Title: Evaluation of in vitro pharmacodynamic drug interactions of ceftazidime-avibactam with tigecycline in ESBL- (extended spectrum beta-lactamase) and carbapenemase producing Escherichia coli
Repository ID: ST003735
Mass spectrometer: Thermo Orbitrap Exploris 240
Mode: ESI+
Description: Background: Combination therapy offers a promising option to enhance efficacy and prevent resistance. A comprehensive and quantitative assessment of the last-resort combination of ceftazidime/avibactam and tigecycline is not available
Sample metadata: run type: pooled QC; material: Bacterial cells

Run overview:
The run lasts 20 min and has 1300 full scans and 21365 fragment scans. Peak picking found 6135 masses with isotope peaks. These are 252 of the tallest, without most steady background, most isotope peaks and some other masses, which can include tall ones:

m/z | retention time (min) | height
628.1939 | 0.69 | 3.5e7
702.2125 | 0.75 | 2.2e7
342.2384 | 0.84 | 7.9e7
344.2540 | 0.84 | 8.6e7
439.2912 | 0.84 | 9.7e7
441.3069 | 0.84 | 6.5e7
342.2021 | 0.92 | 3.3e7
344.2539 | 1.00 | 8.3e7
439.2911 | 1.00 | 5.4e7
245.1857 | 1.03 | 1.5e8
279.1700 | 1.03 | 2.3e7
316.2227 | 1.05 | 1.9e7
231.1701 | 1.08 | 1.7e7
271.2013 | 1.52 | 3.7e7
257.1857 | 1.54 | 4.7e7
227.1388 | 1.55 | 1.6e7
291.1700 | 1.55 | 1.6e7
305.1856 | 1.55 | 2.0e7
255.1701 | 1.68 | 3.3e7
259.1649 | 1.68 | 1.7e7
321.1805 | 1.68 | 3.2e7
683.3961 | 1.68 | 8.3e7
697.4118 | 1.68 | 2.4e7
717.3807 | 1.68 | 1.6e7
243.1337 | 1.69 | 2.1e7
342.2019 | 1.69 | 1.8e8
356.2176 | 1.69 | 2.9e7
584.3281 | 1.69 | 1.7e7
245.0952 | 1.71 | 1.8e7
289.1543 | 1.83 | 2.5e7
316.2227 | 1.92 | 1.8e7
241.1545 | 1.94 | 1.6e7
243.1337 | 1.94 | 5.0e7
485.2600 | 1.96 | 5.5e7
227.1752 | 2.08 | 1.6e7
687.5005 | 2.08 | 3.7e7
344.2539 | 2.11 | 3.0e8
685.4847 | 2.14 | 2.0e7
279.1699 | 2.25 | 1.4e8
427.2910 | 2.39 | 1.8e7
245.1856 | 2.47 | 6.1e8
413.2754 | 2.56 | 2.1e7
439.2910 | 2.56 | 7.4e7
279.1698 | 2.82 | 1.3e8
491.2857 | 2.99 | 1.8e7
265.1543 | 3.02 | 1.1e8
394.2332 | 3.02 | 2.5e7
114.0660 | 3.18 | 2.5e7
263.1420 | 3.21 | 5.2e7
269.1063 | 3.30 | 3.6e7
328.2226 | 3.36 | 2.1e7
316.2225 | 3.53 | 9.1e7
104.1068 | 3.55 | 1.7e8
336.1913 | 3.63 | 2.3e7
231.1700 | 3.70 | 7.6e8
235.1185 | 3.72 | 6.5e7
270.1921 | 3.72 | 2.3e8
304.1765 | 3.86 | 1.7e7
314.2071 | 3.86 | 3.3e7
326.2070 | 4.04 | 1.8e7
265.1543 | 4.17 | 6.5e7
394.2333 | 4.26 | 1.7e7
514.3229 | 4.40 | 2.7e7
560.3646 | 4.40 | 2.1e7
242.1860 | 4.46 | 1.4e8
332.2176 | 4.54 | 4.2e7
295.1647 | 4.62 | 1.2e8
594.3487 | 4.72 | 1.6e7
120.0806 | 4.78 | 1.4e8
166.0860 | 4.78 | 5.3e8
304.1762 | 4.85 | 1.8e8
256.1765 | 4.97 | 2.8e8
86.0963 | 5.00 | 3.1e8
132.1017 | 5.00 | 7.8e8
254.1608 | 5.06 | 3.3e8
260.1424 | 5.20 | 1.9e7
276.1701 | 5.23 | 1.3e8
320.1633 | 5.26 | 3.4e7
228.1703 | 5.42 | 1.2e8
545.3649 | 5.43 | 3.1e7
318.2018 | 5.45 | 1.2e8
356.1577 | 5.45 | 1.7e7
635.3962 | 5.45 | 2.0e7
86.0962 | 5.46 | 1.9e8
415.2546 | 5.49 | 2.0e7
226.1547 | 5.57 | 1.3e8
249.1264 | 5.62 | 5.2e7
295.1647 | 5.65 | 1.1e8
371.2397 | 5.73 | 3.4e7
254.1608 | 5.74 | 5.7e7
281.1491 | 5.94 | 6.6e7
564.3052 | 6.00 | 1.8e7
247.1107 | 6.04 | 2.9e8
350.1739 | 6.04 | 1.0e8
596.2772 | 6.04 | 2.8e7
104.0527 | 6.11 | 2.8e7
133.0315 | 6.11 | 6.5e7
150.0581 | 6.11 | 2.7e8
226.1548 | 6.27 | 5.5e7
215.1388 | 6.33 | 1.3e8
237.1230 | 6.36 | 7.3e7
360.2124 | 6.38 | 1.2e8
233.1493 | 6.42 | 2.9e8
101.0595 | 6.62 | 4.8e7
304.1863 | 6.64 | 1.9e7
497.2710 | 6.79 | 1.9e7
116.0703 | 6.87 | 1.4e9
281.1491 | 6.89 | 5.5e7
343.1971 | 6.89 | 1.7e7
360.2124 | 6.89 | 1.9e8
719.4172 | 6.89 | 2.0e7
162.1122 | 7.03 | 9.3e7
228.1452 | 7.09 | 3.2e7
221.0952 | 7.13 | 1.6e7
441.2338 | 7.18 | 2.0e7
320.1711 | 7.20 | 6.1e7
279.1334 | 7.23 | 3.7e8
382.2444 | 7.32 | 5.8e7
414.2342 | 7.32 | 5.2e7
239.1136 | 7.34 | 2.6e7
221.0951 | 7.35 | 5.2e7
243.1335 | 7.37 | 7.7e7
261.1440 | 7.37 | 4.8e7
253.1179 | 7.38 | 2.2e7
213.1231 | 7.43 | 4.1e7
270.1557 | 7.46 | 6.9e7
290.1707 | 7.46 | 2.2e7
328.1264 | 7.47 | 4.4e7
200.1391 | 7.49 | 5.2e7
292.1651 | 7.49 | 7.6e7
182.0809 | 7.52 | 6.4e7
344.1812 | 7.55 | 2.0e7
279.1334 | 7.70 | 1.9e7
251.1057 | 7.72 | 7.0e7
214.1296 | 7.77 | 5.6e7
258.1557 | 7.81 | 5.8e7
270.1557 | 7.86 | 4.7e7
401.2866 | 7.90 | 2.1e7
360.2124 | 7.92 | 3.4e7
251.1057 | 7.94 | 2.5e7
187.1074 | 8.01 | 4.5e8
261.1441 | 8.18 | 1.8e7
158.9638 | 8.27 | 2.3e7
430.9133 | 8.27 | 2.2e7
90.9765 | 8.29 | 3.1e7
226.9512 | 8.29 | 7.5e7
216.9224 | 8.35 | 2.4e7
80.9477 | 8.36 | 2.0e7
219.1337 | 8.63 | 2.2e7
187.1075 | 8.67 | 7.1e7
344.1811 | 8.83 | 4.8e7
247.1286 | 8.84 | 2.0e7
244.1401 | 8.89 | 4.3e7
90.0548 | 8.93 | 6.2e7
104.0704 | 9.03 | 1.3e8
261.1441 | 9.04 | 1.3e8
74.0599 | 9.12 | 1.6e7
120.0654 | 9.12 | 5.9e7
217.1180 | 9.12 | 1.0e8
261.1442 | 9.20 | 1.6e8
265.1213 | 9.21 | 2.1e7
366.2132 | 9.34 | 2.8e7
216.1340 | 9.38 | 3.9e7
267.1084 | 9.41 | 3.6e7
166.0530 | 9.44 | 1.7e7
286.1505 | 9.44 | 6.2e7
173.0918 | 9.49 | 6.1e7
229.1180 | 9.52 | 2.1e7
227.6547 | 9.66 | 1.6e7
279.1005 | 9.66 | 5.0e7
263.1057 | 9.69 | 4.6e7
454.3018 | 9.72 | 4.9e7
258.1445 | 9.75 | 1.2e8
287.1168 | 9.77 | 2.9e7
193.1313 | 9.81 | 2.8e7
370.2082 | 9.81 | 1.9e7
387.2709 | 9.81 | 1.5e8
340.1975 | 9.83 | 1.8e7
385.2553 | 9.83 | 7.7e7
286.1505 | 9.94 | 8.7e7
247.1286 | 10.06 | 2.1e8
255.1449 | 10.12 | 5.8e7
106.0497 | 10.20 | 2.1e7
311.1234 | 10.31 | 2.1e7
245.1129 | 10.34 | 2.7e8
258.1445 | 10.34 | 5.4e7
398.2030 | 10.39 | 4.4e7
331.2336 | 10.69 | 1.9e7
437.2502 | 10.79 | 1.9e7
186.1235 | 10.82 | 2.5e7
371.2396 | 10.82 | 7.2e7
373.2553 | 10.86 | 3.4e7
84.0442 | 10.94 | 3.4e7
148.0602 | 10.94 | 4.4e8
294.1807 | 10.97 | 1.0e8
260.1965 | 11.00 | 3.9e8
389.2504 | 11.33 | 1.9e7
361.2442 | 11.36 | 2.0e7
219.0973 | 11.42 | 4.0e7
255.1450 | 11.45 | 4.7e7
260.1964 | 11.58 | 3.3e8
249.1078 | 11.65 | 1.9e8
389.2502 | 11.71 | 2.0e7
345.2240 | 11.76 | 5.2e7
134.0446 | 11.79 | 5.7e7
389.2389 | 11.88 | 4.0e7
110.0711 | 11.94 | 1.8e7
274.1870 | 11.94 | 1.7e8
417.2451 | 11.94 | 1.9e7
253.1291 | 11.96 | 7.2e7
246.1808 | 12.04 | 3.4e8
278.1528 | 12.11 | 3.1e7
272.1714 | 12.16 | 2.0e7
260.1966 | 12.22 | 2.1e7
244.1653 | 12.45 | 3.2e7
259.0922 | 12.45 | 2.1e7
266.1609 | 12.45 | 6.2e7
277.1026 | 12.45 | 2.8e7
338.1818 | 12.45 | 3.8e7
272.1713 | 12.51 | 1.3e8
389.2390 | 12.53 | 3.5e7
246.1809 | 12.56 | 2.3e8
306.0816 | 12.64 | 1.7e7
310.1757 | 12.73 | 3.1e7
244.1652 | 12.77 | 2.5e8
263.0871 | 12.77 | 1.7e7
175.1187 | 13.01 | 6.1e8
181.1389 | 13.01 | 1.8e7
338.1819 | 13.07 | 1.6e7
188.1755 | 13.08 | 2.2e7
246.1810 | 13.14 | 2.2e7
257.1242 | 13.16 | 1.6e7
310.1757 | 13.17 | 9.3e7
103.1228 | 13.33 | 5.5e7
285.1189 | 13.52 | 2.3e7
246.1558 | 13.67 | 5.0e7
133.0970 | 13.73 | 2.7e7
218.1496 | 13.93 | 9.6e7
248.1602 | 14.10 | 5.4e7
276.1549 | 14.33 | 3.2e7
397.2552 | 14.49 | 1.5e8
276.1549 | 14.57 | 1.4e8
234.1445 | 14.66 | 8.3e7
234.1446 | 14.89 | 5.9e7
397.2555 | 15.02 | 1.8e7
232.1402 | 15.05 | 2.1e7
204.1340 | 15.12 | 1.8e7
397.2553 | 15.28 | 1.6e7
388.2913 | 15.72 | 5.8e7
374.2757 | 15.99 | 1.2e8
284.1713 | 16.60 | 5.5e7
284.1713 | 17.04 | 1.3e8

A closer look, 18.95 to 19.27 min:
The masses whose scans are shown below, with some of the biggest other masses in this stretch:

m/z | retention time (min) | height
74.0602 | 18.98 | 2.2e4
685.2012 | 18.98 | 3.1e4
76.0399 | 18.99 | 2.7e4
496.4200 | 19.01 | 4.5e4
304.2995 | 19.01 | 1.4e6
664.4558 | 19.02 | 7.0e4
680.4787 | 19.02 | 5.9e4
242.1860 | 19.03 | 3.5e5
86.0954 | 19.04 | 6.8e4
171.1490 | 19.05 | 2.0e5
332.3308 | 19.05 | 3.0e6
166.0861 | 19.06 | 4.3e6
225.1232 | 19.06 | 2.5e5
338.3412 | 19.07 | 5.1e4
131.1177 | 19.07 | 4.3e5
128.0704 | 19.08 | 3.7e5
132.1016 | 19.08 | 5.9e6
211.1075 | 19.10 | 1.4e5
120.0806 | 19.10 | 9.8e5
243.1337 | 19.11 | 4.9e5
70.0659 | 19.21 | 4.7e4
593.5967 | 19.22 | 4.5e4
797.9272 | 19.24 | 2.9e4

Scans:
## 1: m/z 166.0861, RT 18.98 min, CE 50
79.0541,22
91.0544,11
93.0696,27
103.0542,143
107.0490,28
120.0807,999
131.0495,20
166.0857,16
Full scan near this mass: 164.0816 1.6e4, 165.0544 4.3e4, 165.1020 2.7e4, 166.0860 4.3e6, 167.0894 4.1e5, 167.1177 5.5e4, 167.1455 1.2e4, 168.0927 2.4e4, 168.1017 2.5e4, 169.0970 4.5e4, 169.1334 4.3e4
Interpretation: Level 2: Phenylalanine | C9H11NO2 | [M+H]+ | NC(Cc1ccccc1)C(=O)O. Compound class: Carboxylic acids and derivatives.
Peaks: 79.0541 = C6H7+ loss of C3H5NO2 | 91.0544 = C7H7+ loss of C2H5NO2 | 93.0696 = C7H9+ loss of C2H3NO2 | 103.0542 = C8H7+ loss of CH5NO2 | 107.0490 = C7H7O+ loss of C2H5NO | 120.0807 = C8H10N+ loss of CH2O2 | 131.0495 = C9H7O+ loss of H2O + NH3 | 166.0857 = C9H12NO2+ precursor

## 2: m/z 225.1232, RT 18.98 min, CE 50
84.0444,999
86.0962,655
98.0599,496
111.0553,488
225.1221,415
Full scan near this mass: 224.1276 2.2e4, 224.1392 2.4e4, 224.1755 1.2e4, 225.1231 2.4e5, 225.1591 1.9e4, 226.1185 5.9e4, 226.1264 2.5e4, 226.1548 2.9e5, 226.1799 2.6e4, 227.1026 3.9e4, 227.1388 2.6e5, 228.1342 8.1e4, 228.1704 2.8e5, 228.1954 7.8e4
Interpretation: Ion formula C11H17N2O3+; adduct and structure open. Estimated probability 0.99.
Peaks: 84.0444 = C4H6NO+ | 86.0962 = C5H12N+ | 98.0599 = C5H8NO+ | 111.0553 = C5H7N2O+ | 225.1221 = C11H17N2O3+ precursor

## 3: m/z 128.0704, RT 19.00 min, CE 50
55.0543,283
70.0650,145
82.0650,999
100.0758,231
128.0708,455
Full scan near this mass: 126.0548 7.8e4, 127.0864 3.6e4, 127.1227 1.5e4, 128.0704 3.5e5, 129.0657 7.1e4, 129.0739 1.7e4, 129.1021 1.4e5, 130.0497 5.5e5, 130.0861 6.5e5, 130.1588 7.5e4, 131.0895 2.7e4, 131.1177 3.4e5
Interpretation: Ion formula C6H10NO2+; adduct and structure open. Estimated probability 1.00.
Candidates, with the chance of each: O=C(O)C1=NCCCC1 as [M+H]+, p=0.31 | Isoguvacine, O=C(O)C1=CCNCC1 as [M+H]+, p=0.07 | O=C(O)C1CCC(O)CN1 as [M+H-H2O]+, p=0.04 | 4-Methylene-proline, C=C1CNC(C(=O)O)C1 as [M+H]+, p=0.04 | none of these, p=0.54
Peaks: 55.0543 = C4H7+ loss of C2H3NO2 | 70.0650 = C4H8N+ loss of C2H2O2 | 82.0650 = C5H8N+ loss of CH2O2 | 100.0758 = C5H10NO+ loss of CO | 128.0708 = C6H10NO2+ precursor

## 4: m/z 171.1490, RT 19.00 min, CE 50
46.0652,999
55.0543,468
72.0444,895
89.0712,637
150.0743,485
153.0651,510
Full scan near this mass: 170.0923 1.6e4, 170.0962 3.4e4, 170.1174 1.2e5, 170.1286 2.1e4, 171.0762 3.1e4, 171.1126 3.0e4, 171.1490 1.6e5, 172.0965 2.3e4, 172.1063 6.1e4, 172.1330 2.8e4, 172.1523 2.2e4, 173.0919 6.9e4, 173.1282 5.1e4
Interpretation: C9H19N2O+; most likely C9H18N2O as [M+H]+. No structure assigned. Estimated probability 0.96. Class: Organic carbonic acids and derivatives.
Candidates for C9H18N2O [M+H]+, with the chance of each: 3-Cyclohexyl-1,1-dimethylurea, CN(C)C(=O)NC1CCCCC1, p=0.28 | none of these, p=0.72
Peaks: 46.0652 = C2H8N+ | 55.0543 = C4H7+ | 72.0444 = C3H6NO+ loss of C6H13N | 89.0712 = C3H9N2O+ loss of C6H10

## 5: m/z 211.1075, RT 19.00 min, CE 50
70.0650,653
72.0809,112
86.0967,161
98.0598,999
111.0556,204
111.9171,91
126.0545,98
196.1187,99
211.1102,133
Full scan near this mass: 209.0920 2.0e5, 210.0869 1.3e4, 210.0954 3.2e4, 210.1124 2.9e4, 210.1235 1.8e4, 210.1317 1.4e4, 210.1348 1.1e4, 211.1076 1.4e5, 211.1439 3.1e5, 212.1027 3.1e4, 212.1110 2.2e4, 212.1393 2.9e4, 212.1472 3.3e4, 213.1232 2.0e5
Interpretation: Ion formula C10H15N2O3+; adduct and structure open. Estimated probability 0.99.
Candidates for C10H14N2O3 [M+H]+, with the chance of each: Cyclic-Pro-hyp, O=C1C2CC(O)CN2C(=O)C2CCCN12, p=0.10 | none of these, p=0.90
Peaks: 70.0650 = C4H8N+ | 72.0809 = C4H10N+ | 86.0967 = C5H12N+ | 98.0598 = C5H8NO+ | 111.0556 = C5H7N2O+ | 126.0545 = C6H8NO2+ loss of C4H7NO

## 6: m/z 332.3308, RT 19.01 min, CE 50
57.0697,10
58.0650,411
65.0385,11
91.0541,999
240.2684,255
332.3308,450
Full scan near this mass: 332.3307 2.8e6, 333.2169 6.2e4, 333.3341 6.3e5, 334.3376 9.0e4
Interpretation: Ion formula C23H42N+; adduct and structure open. Estimated probability 1.00. Class: Benzene and substituted derivatives.
Peaks: 58.0650 = C3H8N+ | 91.0541 = C7H7+ | 240.2684 = C16H34N+ loss of C7H8 | 332.3308 = C23H42N+ precursor

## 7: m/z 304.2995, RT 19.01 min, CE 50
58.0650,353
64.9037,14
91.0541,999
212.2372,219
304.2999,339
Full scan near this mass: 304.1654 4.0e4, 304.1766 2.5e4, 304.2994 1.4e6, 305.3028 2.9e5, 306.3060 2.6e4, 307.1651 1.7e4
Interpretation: [M]+ of C21H38N: Benzododecinium, CCCCCCCCCCCC[N+](C)(C)Cc1ccccc1, or an isomer much like it. Estimated probability 0.97. Class: Benzene and substituted derivatives.
Peaks: 58.0650 = C3H8N+ | 91.0541 = C7H7+ | 212.2372 = C14H30N+ loss of C7H8 | 304.2999 = C21H38N+ precursor

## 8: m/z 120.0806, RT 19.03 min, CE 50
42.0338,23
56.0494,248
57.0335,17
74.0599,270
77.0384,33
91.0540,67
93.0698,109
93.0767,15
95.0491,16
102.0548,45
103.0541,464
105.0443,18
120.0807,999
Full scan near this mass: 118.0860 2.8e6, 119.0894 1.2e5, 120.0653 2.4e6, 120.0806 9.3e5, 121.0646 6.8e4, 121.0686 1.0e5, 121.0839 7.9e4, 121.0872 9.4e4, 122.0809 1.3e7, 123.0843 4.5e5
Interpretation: Ion formula C8H10N+; adduct and structure open. Possibly formed in the source. Estimated probability 1.00.
Peaks: 42.0338 = C2H4N+ loss of C6H6 | 56.0494 = C3H6N+ loss of C5H4 | 77.0384 = C6H5+ loss of C2H5N | 91.0540 = C7H7+ loss of CH3N | 93.0698 = C7H9+ loss of HCN | 103.0541 = C8H7+ loss of NH3 | 120.0807 = C8H10N+ precursor

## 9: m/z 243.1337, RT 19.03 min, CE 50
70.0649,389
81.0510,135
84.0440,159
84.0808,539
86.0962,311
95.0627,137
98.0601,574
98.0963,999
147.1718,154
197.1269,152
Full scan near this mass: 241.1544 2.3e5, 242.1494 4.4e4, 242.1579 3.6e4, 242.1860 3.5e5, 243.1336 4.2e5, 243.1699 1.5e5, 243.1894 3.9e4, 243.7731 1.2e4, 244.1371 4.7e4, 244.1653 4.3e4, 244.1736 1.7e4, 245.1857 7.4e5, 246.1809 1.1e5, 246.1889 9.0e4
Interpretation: Ion formula C11H19N2O4+; adduct and structure open. Estimated probability 0.99.
Peaks: 70.0649 = C4H8N+ | 84.0440 = C4H6NO+ | 84.0808 = C5H10N+ | 86.0962 = C5H12N+ | 98.0601 = C5H8NO+ | 98.0963 = C6H12N+

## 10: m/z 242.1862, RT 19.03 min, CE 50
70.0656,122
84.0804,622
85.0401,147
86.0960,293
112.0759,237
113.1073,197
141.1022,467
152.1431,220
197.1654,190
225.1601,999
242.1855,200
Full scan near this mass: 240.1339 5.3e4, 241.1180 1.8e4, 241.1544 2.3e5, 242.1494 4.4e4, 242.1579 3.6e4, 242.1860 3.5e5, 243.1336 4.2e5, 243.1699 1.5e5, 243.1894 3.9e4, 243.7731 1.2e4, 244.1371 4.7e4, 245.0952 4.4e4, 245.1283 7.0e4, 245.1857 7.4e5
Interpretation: C12H24N3O2+; most likely C12H23N3O2 as [M+H]+. No structure assigned. Estimated probability 0.73.
Candidates for C12H23N3O2 [M+H]+, with the chance of each: 3-(4-aminobutyl)-6-(2-methylpropyl)piperazine-2,5-dione, CC(C)CC1NC(=O)C(CCCCN)NC1=O, p=0.29 | 3-(4-aminobutyl)-6-[(2S)-butan-2-yl]piperazine-2,5-dione, CCC(C)C1NC(=O)C(CCCCN)NC1=O (in silico), p=0.10 | none of these, p=0.61
Peaks: 70.0656 = C4H8N+ | 84.0804 = C5H10N+ | 85.0401 = C3H5N2O+ | 86.0960 = C5H12N+ | 112.0759 = C6H10NO+ | 113.1073 = C6H13N2+ | 141.1022 = C7H13N2O+ | 152.1431 = C10H18N+ loss of C2H6N2O2 | 197.1654 = C11H21N2O+ loss of CH3NO | 225.1601 = C12H21N2O2+ loss of NH3 | 242.1855 = C12H24N3O2+ precursor

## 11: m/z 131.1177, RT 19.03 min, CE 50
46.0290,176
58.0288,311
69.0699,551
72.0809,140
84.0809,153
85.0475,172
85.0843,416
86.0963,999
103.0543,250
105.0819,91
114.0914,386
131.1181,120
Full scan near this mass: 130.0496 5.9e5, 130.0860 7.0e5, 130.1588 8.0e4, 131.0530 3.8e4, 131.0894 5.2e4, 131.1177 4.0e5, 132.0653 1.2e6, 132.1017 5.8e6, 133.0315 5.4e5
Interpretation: C6H15N2O+; most likely C6H14N2O as [M+H]+. No structure assigned. Estimated probability 0.97. Class: Carboxylic acids and derivatives.
Candidates for C6H14N2O [M+H]+, with the chance of each: N-(5-aminopentyl)formamide, NCCCCCNC=O, p=0.45 | none of these, p=0.55
Peaks: 46.0290 = CH4NO+ loss of C5H11N | 58.0288 = C2H4NO+ loss of C4H11N | 69.0699 = C5H9+ loss of CH6N2O | 72.0809 = C4H10N+ loss of C2H5NO | 84.0809 = C5H10N+ loss of CH5NO | 86.0963 = C5H12N+ loss of CH3NO | 114.0914 = C6H12NO+ loss of NH3 | 131.1181 = C6H15N2O+ precursor

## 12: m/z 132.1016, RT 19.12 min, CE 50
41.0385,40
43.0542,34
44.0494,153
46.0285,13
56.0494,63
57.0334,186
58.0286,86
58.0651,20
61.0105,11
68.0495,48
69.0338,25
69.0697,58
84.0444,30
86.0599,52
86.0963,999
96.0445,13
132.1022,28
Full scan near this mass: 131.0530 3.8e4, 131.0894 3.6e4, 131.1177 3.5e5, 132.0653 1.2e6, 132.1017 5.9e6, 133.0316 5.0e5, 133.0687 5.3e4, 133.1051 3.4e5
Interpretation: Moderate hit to Leucine, CC(C)CC(N)C(=O)O; C6H13NO2 as [M+H]+. The formula is firmer than the structure. Ambiguous: Norleucine (CCCCC(N)C(=O)O) fits too. Belongs to Organic acids and derivatives > Carboxylic acids and derivatives.
Peaks: 41.0385 = C3H5+ loss of C3H9NO2 | 43.0542 = C3H7+ loss of C3H7NO2 | 44.0494 = C2H6N+ loss of C4H8O2 | 69.0697 = C5H9+ loss of CH5NO2 | 86.0963 = C5H12N+ loss of CH2O2 | 132.1022 = C6H14NO2+ precursor

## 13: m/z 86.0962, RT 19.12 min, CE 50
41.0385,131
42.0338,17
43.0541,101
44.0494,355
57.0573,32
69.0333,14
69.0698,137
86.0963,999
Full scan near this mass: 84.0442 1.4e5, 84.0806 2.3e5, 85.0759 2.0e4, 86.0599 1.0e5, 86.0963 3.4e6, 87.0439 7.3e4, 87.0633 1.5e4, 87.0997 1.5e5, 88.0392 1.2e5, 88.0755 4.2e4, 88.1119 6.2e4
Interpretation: Ion formula C5H12N+; adduct and structure open. Possibly formed in the source. Estimated probability 1.00.
Peaks: 41.0385 = C3H5+ loss of C2H7N | 42.0338 = C2H4N+ loss of C3H8 | 43.0541 = C3H7+ loss of C2H5N | 44.0494 = C2H6N+ loss of C3H6 | 69.0698 = C5H9+ loss of NH3 | 86.0963 = C5H12N+ precursor

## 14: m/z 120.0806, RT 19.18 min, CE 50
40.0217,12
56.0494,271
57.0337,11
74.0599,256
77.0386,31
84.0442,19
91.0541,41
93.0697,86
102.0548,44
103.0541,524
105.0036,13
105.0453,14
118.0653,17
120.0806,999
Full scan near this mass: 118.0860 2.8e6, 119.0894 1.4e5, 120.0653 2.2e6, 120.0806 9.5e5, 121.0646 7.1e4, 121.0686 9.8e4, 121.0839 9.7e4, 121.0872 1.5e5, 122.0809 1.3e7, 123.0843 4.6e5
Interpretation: Ion formula C8H10N+; adduct and structure open. Possibly formed in the source. Estimated probability 1.00.
Peaks: 56.0494 = C3H6N+ loss of C5H4 | 77.0386 = C6H5+ loss of C2H5N | 91.0541 = C7H7+ loss of CH3N | 93.0697 = C7H9+ loss of HCN | 103.0541 = C8H7+ loss of NH3 | 120.0806 = C8H10N+ precursor

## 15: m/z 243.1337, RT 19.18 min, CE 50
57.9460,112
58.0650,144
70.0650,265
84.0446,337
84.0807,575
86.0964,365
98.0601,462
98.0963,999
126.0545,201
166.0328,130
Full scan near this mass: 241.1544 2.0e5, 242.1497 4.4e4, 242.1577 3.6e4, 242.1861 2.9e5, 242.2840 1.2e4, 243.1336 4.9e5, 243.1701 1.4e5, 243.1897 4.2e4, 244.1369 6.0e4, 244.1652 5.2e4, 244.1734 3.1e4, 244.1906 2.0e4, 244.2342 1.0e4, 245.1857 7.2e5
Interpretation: Ion formula C11H19N2O4+; adduct and structure open. Estimated probability 0.99.
Peaks: 58.0650 = C3H8N+ | 70.0650 = C4H8N+ | 84.0446 = C4H6NO+ | 84.0807 = C5H10N+ | 86.0964 = C5H12N+ | 98.0601 = C5H8NO+ | 98.0963 = C6H12N+ | 126.0545 = C6H8NO2+

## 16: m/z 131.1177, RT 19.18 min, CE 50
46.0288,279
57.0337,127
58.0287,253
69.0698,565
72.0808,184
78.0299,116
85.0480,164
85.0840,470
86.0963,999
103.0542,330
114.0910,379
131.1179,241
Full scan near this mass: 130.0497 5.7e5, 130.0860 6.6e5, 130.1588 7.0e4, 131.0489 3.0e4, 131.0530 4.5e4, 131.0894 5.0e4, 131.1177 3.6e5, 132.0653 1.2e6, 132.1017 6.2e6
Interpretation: C6H15N2O+; most likely C6H14N2O as [M+H]+. No structure assigned. Estimated probability 0.97. Class: Carboxylic acids and derivatives.
Candidates for C6H14N2O [M+H]+, with the chance of each: N-(5-aminopentyl)formamide, NCCCCCNC=O, p=0.45 | none of these, p=0.55
Peaks: 46.0288 = CH4NO+ loss of C5H11N | 57.0337 = C3H5O+ loss of C3H10N2 | 58.0287 = C2H4NO+ loss of C4H11N | 69.0698 = C5H9+ loss of CH6N2O | 72.0808 = C4H10N+ loss of C2H5NO | 86.0963 = C5H12N+ loss of CH3NO | 114.0910 = C6H12NO+ loss of NH3 | 131.1179 = C6H15N2O+ precursor

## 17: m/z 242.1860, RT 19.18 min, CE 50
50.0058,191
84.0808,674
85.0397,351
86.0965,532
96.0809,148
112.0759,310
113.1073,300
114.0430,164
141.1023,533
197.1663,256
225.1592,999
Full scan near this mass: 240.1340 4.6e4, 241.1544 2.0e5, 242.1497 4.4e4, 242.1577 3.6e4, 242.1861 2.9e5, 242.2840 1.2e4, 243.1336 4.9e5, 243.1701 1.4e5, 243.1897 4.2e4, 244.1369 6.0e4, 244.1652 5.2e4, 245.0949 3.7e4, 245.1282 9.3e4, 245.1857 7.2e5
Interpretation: C12H24N3O2+; most likely C12H23N3O2 as [M+H]+. No structure assigned. Estimated probability 0.73.
Candidates for C12H23N3O2 [M+H]+, with the chance of each: 3-(4-aminobutyl)-6-(2-methylpropyl)piperazine-2,5-dione, CC(C)CC1NC(=O)C(CCCCN)NC1=O, p=0.34 | 3-(4-aminobutyl)-6-[(2S)-butan-2-yl]piperazine-2,5-dione, CCC(C)C1NC(=O)C(CCCCN)NC1=O (in silico), p=0.12 | none of these, p=0.54
Peaks: 84.0808 = C5H10N+ | 85.0397 = C3H5N2O+ | 86.0965 = C5H12N+ | 96.0809 = C6H10N+ | 112.0759 = C6H10NO+ | 113.1073 = C6H13N2+ | 141.1023 = C7H13N2O+ | 225.1592 = C12H21N2O2+ loss of NH3

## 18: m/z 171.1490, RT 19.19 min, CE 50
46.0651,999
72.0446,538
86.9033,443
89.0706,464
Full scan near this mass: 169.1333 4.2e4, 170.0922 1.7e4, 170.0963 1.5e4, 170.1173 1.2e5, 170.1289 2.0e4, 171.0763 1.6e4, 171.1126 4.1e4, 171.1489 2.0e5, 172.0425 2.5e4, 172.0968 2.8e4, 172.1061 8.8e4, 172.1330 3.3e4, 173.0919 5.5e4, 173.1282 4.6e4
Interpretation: C9H19N2O+; most likely C9H18N2O as [M+H]+. No structure assigned. Estimated probability 0.91. Class: Organic carbonic acids and derivatives.
Candidates for C9H18N2O [M+H]+, with the chance of each: 3-Cyclohexyl-1,1-dimethylurea, CN(C)C(=O)NC1CCCCC1, p=0.12 | 1-Cyclohexyl-3-ethylurea, CCNC(=O)NC1CCCCC1, p=0.03 | none of these, p=0.85
Peaks: 46.0651 = C2H8N+ | 72.0446 = C3H6NO+ loss of C6H13N | 89.0706 = C3H9N2O+ loss of C6H10

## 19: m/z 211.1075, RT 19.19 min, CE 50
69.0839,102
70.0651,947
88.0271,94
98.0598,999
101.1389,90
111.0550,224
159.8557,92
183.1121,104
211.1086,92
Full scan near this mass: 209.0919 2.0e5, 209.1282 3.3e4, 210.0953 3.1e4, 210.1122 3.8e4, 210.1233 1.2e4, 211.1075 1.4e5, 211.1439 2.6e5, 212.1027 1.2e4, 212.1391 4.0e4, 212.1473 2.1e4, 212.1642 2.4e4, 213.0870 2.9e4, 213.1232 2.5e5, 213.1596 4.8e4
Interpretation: Ion formula C10H15N2O3+; adduct and structure open. Estimated probability 0.99.
Peaks: 70.0651 = C4H8N+ | 98.0598 = C5H8NO+ | 111.0550 = C5H7N2O+ | 183.1121 = C9H15N2O2+ loss of CO | 211.1086 = C10H15N2O3+ precursor

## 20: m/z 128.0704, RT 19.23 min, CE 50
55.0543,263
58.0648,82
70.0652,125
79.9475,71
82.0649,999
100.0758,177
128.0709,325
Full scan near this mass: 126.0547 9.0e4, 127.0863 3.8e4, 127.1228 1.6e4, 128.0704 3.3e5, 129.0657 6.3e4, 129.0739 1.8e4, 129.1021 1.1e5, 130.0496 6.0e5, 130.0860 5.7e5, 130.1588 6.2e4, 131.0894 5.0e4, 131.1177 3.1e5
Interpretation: Ion formula C6H10NO2+; adduct and structure open. Estimated probability 1.00.
Peaks: 55.0543 = C4H7+ loss of C2H3NO2 | 58.0648 = C3H8N+ loss of C3H2O2 | 70.0652 = C4H8N+ loss of C2H2O2 | 82.0649 = C5H8N+ loss of CH2O2 | 100.0758 = C5H10NO+ loss of CO | 128.0709 = C6H10NO2+ precursor

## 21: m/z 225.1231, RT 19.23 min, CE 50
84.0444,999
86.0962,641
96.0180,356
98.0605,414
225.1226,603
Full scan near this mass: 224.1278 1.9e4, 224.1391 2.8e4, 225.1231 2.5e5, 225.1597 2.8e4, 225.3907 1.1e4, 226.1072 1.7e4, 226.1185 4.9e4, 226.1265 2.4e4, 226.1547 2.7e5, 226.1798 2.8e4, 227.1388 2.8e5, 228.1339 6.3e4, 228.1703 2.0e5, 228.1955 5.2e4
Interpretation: Ion formula C11H17N2O3+; adduct and structure open. Estimated probability 0.93. Class: Carboxylic acids and derivatives.
Candidates, with the chance of each: Pyroglutamylleucine, CC(C)CC(NC(=O)C1CCC(=O)N1)C(=O)O as [M+H-H2O]+, p=0.15 | NC(=O)CC1C2C=CC(C2)C1CC(=O)NO as [M+H]+, p=0.03 | none of these, p=0.82
Peaks: 84.0444 = C4H6NO+ | 86.0962 = C5H12N+ | 98.0605 = C5H8NO+ | 225.1226 = C11H17N2O3+ precursor

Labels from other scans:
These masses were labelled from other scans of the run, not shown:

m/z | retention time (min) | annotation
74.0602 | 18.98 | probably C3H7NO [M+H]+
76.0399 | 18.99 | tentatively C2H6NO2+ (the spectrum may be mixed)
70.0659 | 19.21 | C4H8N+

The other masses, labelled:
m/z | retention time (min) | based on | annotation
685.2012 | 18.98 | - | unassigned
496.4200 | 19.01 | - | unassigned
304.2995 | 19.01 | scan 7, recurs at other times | Benzododecinium or an isomer, C21H38N [M]+, usually a lab contaminant (perhaps background, or a peak's tail)
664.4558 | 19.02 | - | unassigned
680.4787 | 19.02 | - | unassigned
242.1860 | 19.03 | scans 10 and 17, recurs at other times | probably C12H23N3O2 [M+H]+ (perhaps background, or a peak's tail)
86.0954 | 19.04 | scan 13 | C5H12N+
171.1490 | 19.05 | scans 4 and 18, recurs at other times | probably C9H18N2O [M+H]+ (perhaps background, or a peak's tail)
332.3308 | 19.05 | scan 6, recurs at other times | C23H42N+ (perhaps background, or a peak's tail)
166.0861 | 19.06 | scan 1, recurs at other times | putatively Phenylalanine, C9H11NO2 [M+H]+ (perhaps background, or a peak's tail)
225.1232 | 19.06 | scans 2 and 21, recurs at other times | C11H17N2O3+ (perhaps background, or a peak's tail)
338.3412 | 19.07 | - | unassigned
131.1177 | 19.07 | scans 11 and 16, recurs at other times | probably C6H14N2O [M+H]+ (perhaps background, or a peak's tail)
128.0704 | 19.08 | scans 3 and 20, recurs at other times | C6H10NO2+ (perhaps background, or a peak's tail)
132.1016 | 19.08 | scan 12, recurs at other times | tentatively Leucine or an isomer, C6H13NO2 [M+H]+ (perhaps background, or a peak's tail)
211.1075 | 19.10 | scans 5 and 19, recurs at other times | C10H15N2O3+ (perhaps background, or a peak's tail)
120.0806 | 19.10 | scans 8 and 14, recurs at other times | C8H10N+ (perhaps background, or a peak's tail)
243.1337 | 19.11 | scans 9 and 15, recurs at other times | C11H19N2O4+ (perhaps background, or a peak's tail)
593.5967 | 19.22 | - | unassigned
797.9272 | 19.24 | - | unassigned